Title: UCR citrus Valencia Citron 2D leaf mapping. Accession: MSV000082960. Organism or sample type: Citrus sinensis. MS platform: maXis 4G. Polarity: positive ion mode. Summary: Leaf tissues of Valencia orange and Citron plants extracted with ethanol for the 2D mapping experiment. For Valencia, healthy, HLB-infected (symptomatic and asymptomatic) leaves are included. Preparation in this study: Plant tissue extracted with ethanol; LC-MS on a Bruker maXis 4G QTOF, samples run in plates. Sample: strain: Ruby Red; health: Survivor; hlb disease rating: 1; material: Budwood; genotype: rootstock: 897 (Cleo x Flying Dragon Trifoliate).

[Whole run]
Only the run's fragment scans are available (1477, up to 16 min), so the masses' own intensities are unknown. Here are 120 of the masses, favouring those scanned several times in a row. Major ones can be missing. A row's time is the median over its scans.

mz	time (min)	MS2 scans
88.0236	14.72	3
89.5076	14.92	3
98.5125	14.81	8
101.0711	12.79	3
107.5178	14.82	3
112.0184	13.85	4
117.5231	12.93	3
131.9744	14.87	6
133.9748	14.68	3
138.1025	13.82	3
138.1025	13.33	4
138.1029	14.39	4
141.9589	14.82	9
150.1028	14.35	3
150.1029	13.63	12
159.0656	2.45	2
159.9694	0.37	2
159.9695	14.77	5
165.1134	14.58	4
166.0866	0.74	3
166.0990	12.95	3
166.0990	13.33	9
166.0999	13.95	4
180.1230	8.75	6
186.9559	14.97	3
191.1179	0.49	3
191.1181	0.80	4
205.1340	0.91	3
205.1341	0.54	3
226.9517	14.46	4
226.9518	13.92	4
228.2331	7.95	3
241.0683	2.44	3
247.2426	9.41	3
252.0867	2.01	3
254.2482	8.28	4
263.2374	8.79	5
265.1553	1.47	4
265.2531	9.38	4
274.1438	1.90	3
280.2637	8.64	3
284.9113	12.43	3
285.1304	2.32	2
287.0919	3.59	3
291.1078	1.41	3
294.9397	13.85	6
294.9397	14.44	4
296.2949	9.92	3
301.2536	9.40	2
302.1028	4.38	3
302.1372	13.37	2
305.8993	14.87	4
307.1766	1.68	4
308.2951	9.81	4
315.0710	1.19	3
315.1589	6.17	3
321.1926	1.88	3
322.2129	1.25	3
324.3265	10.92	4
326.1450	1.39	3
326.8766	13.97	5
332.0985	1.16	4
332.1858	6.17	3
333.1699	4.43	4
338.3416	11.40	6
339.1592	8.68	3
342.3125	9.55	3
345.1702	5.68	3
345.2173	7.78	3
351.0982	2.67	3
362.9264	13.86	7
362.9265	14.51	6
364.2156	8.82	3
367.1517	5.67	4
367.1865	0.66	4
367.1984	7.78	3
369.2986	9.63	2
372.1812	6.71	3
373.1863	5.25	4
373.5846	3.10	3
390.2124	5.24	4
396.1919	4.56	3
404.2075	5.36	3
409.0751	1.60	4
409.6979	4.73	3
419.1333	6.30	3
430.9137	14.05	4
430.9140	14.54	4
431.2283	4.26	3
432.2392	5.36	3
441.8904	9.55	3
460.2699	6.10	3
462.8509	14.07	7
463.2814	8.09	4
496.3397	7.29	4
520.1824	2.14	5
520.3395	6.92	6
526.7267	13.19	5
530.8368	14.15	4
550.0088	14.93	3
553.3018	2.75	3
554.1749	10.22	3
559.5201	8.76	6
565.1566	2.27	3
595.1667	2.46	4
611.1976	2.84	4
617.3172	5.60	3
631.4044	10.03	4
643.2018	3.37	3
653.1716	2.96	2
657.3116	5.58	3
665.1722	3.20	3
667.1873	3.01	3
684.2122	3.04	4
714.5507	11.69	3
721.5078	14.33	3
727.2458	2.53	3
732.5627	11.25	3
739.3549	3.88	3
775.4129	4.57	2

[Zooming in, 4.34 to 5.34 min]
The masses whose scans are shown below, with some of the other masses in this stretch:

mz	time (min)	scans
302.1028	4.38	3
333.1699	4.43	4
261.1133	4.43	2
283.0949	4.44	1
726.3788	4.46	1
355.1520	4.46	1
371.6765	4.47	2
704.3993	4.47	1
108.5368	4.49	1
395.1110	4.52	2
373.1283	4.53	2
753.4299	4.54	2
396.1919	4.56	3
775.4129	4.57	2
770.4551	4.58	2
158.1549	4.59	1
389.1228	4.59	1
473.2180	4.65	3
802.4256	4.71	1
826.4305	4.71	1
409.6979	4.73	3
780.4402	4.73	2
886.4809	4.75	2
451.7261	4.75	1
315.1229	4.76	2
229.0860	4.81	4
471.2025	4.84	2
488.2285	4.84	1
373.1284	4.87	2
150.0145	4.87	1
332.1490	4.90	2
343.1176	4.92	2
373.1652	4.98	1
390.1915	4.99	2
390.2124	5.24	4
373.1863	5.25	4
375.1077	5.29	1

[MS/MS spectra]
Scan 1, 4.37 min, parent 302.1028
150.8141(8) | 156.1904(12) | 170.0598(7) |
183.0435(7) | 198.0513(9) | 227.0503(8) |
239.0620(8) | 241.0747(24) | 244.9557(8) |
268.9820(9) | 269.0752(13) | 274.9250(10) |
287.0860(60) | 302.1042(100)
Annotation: Best ion formula, uncertain: C16H16NO5+. A better scan would help confirm this.

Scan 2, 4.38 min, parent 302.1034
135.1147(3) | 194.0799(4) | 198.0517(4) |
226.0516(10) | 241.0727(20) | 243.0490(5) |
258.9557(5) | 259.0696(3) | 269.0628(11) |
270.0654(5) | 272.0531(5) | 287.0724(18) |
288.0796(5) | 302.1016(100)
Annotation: C16H16NO5+; most likely C16H15NO5 as [M+H]+. No structure assigned.

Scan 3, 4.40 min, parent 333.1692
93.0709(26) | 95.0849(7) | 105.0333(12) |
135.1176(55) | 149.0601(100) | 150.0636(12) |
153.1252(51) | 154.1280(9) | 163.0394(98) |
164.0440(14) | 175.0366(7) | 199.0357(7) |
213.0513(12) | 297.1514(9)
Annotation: [M+H]+ of C19H24O5; best candidate, uncertain: Marmin, CC(=CCOc1ccc2ccc(=O)oc2c1)CCC(O)C(C)(C)O. (p = 0.60).
Candidates for C19H24O5 [M+H]+, with the chance of each: 0.60 Marmin, CC(=CCOc1ccc2ccc(=O)oc2c1)CCC(O)C(C)(C)O | 0.40 not listed
Annotated peaks: 297.1514 = C19H21O3+ loss of 2 H2O | 163.0394 = C9H7O3+ | 149.0601 = C9H9O2+ | 135.1176 = C10H15+ | 105.0333 = C7H5O+ | 95.0849 = C7H11+ | 93.0709 = C7H9+

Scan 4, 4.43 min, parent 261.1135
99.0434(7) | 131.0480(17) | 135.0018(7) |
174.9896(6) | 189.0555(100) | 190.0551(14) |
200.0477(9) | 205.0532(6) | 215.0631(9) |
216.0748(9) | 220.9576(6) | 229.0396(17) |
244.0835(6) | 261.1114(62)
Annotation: C15H17O4+; most likely C15H16O4 as [M+H]+. No structure assigned. (p = 0.82). Likely class: Coumarins and derivatives.
Annotated peaks: 261.1114 = precursor | 189.0555 = C11H9O3+ loss of C4H8O | 131.0480 = C9H7O+ | 99.0434 = C5H7O2+

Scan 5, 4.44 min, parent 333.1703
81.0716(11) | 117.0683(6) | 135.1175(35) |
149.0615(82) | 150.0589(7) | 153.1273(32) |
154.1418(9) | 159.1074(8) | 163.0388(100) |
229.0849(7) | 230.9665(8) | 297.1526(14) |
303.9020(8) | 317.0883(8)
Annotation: Best ion formula, uncertain: C19H25O5+. This ion alone may not settle the call. (p = 0.86).
Annotated peaks: 229.0849 = C14H13O3+ | 163.0388 = C9H7O3+ | 153.1273 = C10H17O+ | 135.1175 = C10H15+

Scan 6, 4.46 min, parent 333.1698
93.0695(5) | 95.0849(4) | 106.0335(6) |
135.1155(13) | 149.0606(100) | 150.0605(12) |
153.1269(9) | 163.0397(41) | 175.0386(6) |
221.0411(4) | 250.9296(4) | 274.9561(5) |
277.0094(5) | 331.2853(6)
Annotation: [M+H]+ of C19H24O5; best candidate, uncertain: Marmin, CC(=CCOc1ccc2ccc(=O)oc2c1)CCC(O)C(C)(C)O. A better scan would help confirm this. (p = 0.58).
Candidates for C19H24O5 [M+H]+, with the chance of each: 0.58 Marmin, CC(=CCOc1ccc2ccc(=O)oc2c1)CCC(O)C(C)(C)O | 0.42 not listed
Annotated peaks: 175.0386 = C10H7O3+ | 163.0397 = C9H7O3+ | 153.1269 = C10H17O+ | 149.0606 = C9H9O2+ | 135.1155 = C10H15+ | 95.0849 = C7H11+ | 93.0695 = C7H9+

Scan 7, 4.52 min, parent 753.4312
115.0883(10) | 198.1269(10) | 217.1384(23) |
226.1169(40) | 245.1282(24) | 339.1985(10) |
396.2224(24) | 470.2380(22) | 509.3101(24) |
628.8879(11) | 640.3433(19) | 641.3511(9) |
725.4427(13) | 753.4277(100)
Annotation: C38H57N8O8+; most likely C38H56N8O8 as [M+H]+. No structure assigned. (p = 0.88). Likely class: Carboxylic acids and derivatives. A better scan would help confirm this.
Annotated peaks: 753.4277 = precursor | 640.3433 = C32H46N7O7+ | 198.1269 = C14H16N+

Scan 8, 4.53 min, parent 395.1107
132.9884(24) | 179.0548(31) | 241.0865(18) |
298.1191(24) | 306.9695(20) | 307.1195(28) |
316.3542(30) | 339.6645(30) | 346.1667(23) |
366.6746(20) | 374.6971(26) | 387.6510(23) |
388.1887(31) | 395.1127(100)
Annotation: Best ion formula, uncertain: C20H20NaO7+. Some main peaks are unassigned, so the spectrum may be mixed.

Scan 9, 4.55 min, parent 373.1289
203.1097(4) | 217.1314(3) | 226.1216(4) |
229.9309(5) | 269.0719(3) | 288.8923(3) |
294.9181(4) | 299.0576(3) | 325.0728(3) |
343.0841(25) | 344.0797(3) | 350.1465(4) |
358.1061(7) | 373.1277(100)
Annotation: C20H21O7+; most likely C20H20O7 as [M+H]+. No structure assigned. (p = 0.83). Likely class: Flavonoids.
Annotated peaks: 373.1277 = precursor | 343.0841 = C18H15O7+ loss of C2H6 | 325.0728 = C18H13O6+ | 299.0576 = C16H11O6+ loss of C4H10O

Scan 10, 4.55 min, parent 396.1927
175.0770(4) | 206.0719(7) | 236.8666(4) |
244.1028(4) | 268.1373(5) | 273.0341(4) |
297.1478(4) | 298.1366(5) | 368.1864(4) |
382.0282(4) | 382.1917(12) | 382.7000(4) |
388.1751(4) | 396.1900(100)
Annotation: Ranked ion formulas (unconfirmed): C22H26N3O4+, score 0.18. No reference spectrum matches.

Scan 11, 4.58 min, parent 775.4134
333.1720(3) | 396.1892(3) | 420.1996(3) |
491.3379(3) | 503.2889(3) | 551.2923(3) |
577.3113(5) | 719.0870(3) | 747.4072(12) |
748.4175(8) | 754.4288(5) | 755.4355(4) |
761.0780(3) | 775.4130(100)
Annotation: Comes out with scan 7, and together they fit one molecule, C38H56N8O8, as [M+H]+ there and [M+Na]+ here. So this ion is probably C38H56N8NaO8+.

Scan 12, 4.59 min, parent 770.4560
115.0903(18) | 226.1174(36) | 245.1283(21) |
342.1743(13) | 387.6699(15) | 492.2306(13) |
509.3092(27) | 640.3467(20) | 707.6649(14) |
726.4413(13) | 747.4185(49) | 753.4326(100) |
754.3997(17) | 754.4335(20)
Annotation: Elutes with scan 7, and together they fit one molecule, C38H56N8O8, as [M+H]+ there and [M+NH4]+ here. The ion is then C38H60N9O8+.
Annotated peaks: 753.4326 = C38H57N8O8+ loss of NH3 | 245.1283 = C14H17N2O2+

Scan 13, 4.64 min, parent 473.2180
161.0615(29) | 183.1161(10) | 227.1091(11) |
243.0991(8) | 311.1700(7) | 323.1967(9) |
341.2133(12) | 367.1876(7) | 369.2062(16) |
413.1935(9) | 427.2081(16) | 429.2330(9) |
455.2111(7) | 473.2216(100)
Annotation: Best ion formula, uncertain: C26H33O8+.

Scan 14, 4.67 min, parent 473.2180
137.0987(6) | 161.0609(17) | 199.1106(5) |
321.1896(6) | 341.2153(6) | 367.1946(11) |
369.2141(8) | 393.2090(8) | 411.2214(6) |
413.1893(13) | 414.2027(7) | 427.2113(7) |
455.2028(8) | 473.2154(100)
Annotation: Best ion formula, uncertain: C26H33O8+.

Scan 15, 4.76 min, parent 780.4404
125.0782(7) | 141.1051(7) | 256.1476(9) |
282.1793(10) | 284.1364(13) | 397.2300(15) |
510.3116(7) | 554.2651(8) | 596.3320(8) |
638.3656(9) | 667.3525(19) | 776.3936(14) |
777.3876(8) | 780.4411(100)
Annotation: C39H58N9O8+; most likely C39H57N9O8 as [M+H]+. No structure assigned. (p = 0.89). Likely class: Carboxylic acids and derivatives. A better scan would help confirm this.
Annotated peaks: 780.4411 = precursor | 667.3525 = C33H47N8O7+

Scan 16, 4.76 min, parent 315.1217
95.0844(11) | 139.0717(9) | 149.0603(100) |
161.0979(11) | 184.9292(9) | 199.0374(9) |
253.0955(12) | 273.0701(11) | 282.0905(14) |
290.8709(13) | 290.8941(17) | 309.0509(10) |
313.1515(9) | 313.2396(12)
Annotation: [M+H]+ of C18H18O5; a weak lead is Diethylene glycol dibenzoate, O=C(OCCOCCOC(=O)c1ccccc1)c1ccccc1 or something close to it. A better scan would help confirm this. (p = 0.54).
Candidates for C18H18O5 [M+H]+, with the chance of each: 0.33 Diethylene glycol dibenzoate, O=C(OCCOCCOC(=O)c1ccccc1)c1ccccc1 | 0.67 not listed
Annotated peaks: 199.0374 = C12H7O3+ | 149.0603 = C9H9O2+ | 95.0844 = C7H11+

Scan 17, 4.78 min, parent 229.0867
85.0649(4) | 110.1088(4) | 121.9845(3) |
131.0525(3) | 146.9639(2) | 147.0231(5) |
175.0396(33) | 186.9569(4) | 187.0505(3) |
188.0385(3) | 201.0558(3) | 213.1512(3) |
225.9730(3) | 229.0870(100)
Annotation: Composition C14H13O3+; not identified further. A better scan would help confirm this. (p = 0.96).
Annotated peaks: 229.0870 = precursor | 201.0558 = C12H9O3+ loss of C2H4 | 175.0396 = C10H7O3+ loss of C4H6

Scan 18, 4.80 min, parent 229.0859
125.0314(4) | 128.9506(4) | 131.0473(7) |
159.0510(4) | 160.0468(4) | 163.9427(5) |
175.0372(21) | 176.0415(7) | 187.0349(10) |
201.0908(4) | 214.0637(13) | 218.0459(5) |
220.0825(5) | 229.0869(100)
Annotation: Best ion formula, uncertain: C14H13O3+.

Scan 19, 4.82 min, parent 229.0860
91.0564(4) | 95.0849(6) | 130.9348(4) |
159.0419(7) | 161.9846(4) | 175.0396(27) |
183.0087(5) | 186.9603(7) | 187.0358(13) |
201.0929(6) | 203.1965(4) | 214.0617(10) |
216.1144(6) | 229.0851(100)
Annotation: C14H13O3+; most likely C14H12O3 as [M+H]+. No structure assigned.

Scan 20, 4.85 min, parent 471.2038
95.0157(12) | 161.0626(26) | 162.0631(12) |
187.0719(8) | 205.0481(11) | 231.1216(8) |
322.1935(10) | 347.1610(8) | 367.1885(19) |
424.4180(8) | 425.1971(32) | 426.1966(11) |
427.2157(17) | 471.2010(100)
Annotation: [M+H]+ of C26H30O8; best candidate, uncertain: Limonin, CC1(C)OC2CC(=O)OCC23C1CC(=O)C1(C)C3CCC2(C)C(c3ccoc3)OC(=O)C3OC321.

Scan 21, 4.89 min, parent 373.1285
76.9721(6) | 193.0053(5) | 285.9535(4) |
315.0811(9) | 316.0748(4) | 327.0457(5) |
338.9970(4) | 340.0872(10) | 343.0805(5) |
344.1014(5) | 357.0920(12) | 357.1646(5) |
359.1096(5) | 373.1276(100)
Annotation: Best ion formula, uncertain: C20H21O7+.

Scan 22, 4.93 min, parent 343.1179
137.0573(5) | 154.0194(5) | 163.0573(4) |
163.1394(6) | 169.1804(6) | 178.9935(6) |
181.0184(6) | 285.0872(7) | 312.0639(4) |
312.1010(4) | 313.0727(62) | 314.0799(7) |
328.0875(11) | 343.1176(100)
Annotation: C19H19O6+; most likely C19H18O6 as [M+H]+. No structure assigned. (p = 0.82).
Annotated peaks: 343.1176 = precursor | 313.0727 = C17H13O6+ loss of C2H6

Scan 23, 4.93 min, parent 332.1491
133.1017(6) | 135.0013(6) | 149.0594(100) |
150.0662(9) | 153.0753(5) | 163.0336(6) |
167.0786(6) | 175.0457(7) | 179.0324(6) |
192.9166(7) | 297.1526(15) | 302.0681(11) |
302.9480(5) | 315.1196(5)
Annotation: [M+NH4]+ of C18H18O5; a weak lead is Diethylene glycol dibenzoate, O=C(OCCOCCOC(=O)c1ccccc1)c1ccccc1 or something close to it. (p = 0.51).
Candidates for C18H18O5 [M+NH4]+, with the chance of each: 0.36 Diethylene glycol dibenzoate, O=C(OCCOCCOC(=O)c1ccccc1)c1ccccc1 | 0.64 not listed
Annotated peaks: 179.0324 = C9H7O4+ | 153.0753 = C5H13O5+ | 149.0594 = C9H9O2+ | 133.1017 = C10H13+

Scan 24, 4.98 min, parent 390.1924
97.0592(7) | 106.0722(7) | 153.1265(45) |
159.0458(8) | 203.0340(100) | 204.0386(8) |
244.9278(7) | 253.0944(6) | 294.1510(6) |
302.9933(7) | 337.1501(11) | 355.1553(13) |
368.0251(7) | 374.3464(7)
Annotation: C21H28NO6+; most likely C21H24O6 as [M+NH4]+. No structure assigned. A better scan would help confirm this. (p = 0.89).
Candidates for C21H24O6 [M+NH4]+, with the chance of each: 0.42 6',7'-Dihydroxybergamottin, CC(=CCOc1c2ccoc2cc2oc(=O)ccc12)CCC(O)C(C)(C)O | 0.13 CC(=CCOc1c2occc2cc2ccc(=O)oc12)CCC(O)C(C)(C)O | 0.08 CC(=CCOc1cc(=O)oc2cc3occc3cc12)CCC(O)C(C)(C)O | 0.03 CC(=CCOc1c2occc2cc2ccc(=O)oc12)CC(O)CC(C)(C)O | 0.34 not listed
Annotated peaks: 355.1553 = C21H23O5+ loss of H2O + NH3 | 294.1510 = C19H20NO2+ | 203.0340 = C11H7O4+ | 153.1265 = C10H17O+

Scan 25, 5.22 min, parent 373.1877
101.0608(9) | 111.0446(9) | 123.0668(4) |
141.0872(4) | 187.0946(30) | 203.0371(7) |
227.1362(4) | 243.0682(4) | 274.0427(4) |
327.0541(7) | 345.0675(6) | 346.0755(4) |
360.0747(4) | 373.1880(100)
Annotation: Composition C18H29O8+; not identified further. A better scan would help confirm this.

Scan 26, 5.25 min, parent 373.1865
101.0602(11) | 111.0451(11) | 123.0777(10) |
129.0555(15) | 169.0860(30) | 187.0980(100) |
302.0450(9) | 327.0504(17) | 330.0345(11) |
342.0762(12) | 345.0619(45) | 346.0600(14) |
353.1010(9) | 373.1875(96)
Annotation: Composition C18H29O8+; not identified further. A better scan would help confirm this. (p = 0.94).
Annotated peaks: 373.1875 = precursor | 187.0980 = C9H15O4+ | 169.0860 = C9H13O3+ | 129.0555 = C6H9O3+ | 111.0451 = C6H7O2+ | 101.0602 = C5H9O2+

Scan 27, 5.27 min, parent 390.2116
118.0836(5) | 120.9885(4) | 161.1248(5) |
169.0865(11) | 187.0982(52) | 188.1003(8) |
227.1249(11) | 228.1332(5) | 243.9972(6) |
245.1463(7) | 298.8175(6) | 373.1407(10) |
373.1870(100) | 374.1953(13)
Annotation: Composition C18H32NO8+; not identified further. A better scan would help confirm this. (p = 0.98).
Annotated peaks: 373.1870 = C18H29O8+ loss of NH3 | 187.0982 = C9H15O4+ | 169.0865 = C9H13O3+

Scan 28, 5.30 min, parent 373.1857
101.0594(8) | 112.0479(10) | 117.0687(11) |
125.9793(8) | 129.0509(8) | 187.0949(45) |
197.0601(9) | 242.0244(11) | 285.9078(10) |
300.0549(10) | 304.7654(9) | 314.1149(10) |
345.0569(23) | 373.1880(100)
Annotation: Composition C18H29O8+; not identified further. A better scan would help confirm this.

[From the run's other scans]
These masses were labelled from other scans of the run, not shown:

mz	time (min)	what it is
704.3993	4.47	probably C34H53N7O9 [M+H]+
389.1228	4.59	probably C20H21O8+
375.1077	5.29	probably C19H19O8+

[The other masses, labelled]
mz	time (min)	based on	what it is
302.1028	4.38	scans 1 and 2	probably C16H15NO5 [M+H]+
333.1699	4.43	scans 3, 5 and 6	tentatively Marmin, C19H24O5 [M+H]+
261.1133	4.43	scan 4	probably C15H16O4 [M+H]+
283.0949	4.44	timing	probably [M+Na]+ of the molecule that gives 261.1133 (C15H16O4)
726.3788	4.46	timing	probably [M+Na]+ of the molecule that gives 704.3993 (C34H53N7O9)
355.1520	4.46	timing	probably [M+Na]+ of the molecule that gives 333.1699 (tentatively Marmin)
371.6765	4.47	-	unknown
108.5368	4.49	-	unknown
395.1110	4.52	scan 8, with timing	probably [M+Na]+ of the molecule that gives 373.1283 (C20H20O7)
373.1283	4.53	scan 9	probably C20H20O7 [M+H]+
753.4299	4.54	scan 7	probably C38H56N8O8 [M+H]+
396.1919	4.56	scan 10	unknown
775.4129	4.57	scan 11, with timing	probably [M+Na]+ of the molecule that gives 753.4299 (C38H56N8O8)
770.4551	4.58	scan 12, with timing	probably [M+NH4]+ of the molecule that gives 753.4299 (C38H56N8O8)
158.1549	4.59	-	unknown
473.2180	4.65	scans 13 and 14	tentatively C26H33O8+
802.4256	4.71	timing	probably [M+Na]+ of the molecule that gives 780.4402 (C39H57N9O8)
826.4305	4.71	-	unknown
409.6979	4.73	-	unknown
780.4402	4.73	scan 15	probably C39H57N9O8 [M+H]+
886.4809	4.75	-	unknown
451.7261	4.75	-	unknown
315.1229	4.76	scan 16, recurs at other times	tentatively Diethylene glycol dibenzoate or an isomer, C18H18O5 [M+H]+, usually a lab contaminant (perhaps background, or a peak's tail)
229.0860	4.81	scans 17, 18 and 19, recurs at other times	probably C14H12O3 [M+H]+ (perhaps background, or a peak's tail)
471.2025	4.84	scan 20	tentatively Limonin, C26H30O8 [M+H]+
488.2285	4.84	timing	probably [M+NH4]+ of the molecule that gives 471.2025 (tentatively Limonin)
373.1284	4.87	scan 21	tentatively C20H21O7+
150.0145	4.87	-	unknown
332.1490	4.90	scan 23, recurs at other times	tentatively Diethylene glycol dibenzoate or an isomer, C18H18O5 [M+NH4]+, usually a lab contaminant (perhaps background, or a peak's tail)
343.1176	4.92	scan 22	probably C19H18O6 [M+H]+
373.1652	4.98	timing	probably [M+H]+ of the molecule that gives 390.1915 (C21H24O6)
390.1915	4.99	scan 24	probably C21H24O6 [M+NH4]+
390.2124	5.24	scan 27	probably C18H32NO8+
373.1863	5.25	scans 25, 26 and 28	probably C18H29O8+

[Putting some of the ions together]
- At 4.43 min, 2 masses probably come from one molecule, tentatively Marmin (C19H24O5): 333.1699 [M+H]+ and 355.1520 [M+Na]+.
- At 4.43 min, 2 masses probably come from one molecule, C15H16O4: 261.1133 [M+H]+ and 283.0949 [M+Na]+.
- At 4.47 min, 2 masses probably come from one molecule, C34H53N7O9: 704.3993 [M+H]+ and 726.3788 [M+Na]+.
- At 4.53 min, 2 masses probably come from one molecule, C20H20O7: 373.1283 [M+H]+ and 395.1110 [M+Na]+.
- At 4.54 min, 3 masses probably come from one molecule, C38H56N8O8: 753.4299 [M+H]+, 775.4129 [M+Na]+ and 770.4551 [M+NH4]+.
- At 4.73 min, 2 masses probably come from one molecule, C39H57N9O8: 780.4402 [M+H]+ and 802.4256 [M+Na]+.
- At 4.84 min, 2 masses probably come from one molecule, tentatively Limonin (C26H30O8): 471.2025 [M+H]+ and 488.2285 [M+NH4]+.
- At 4.99 min, 2 masses probably come from one molecule, C21H24O6: 390.1915 [M+NH4]+ and 373.1652 [M+H]+.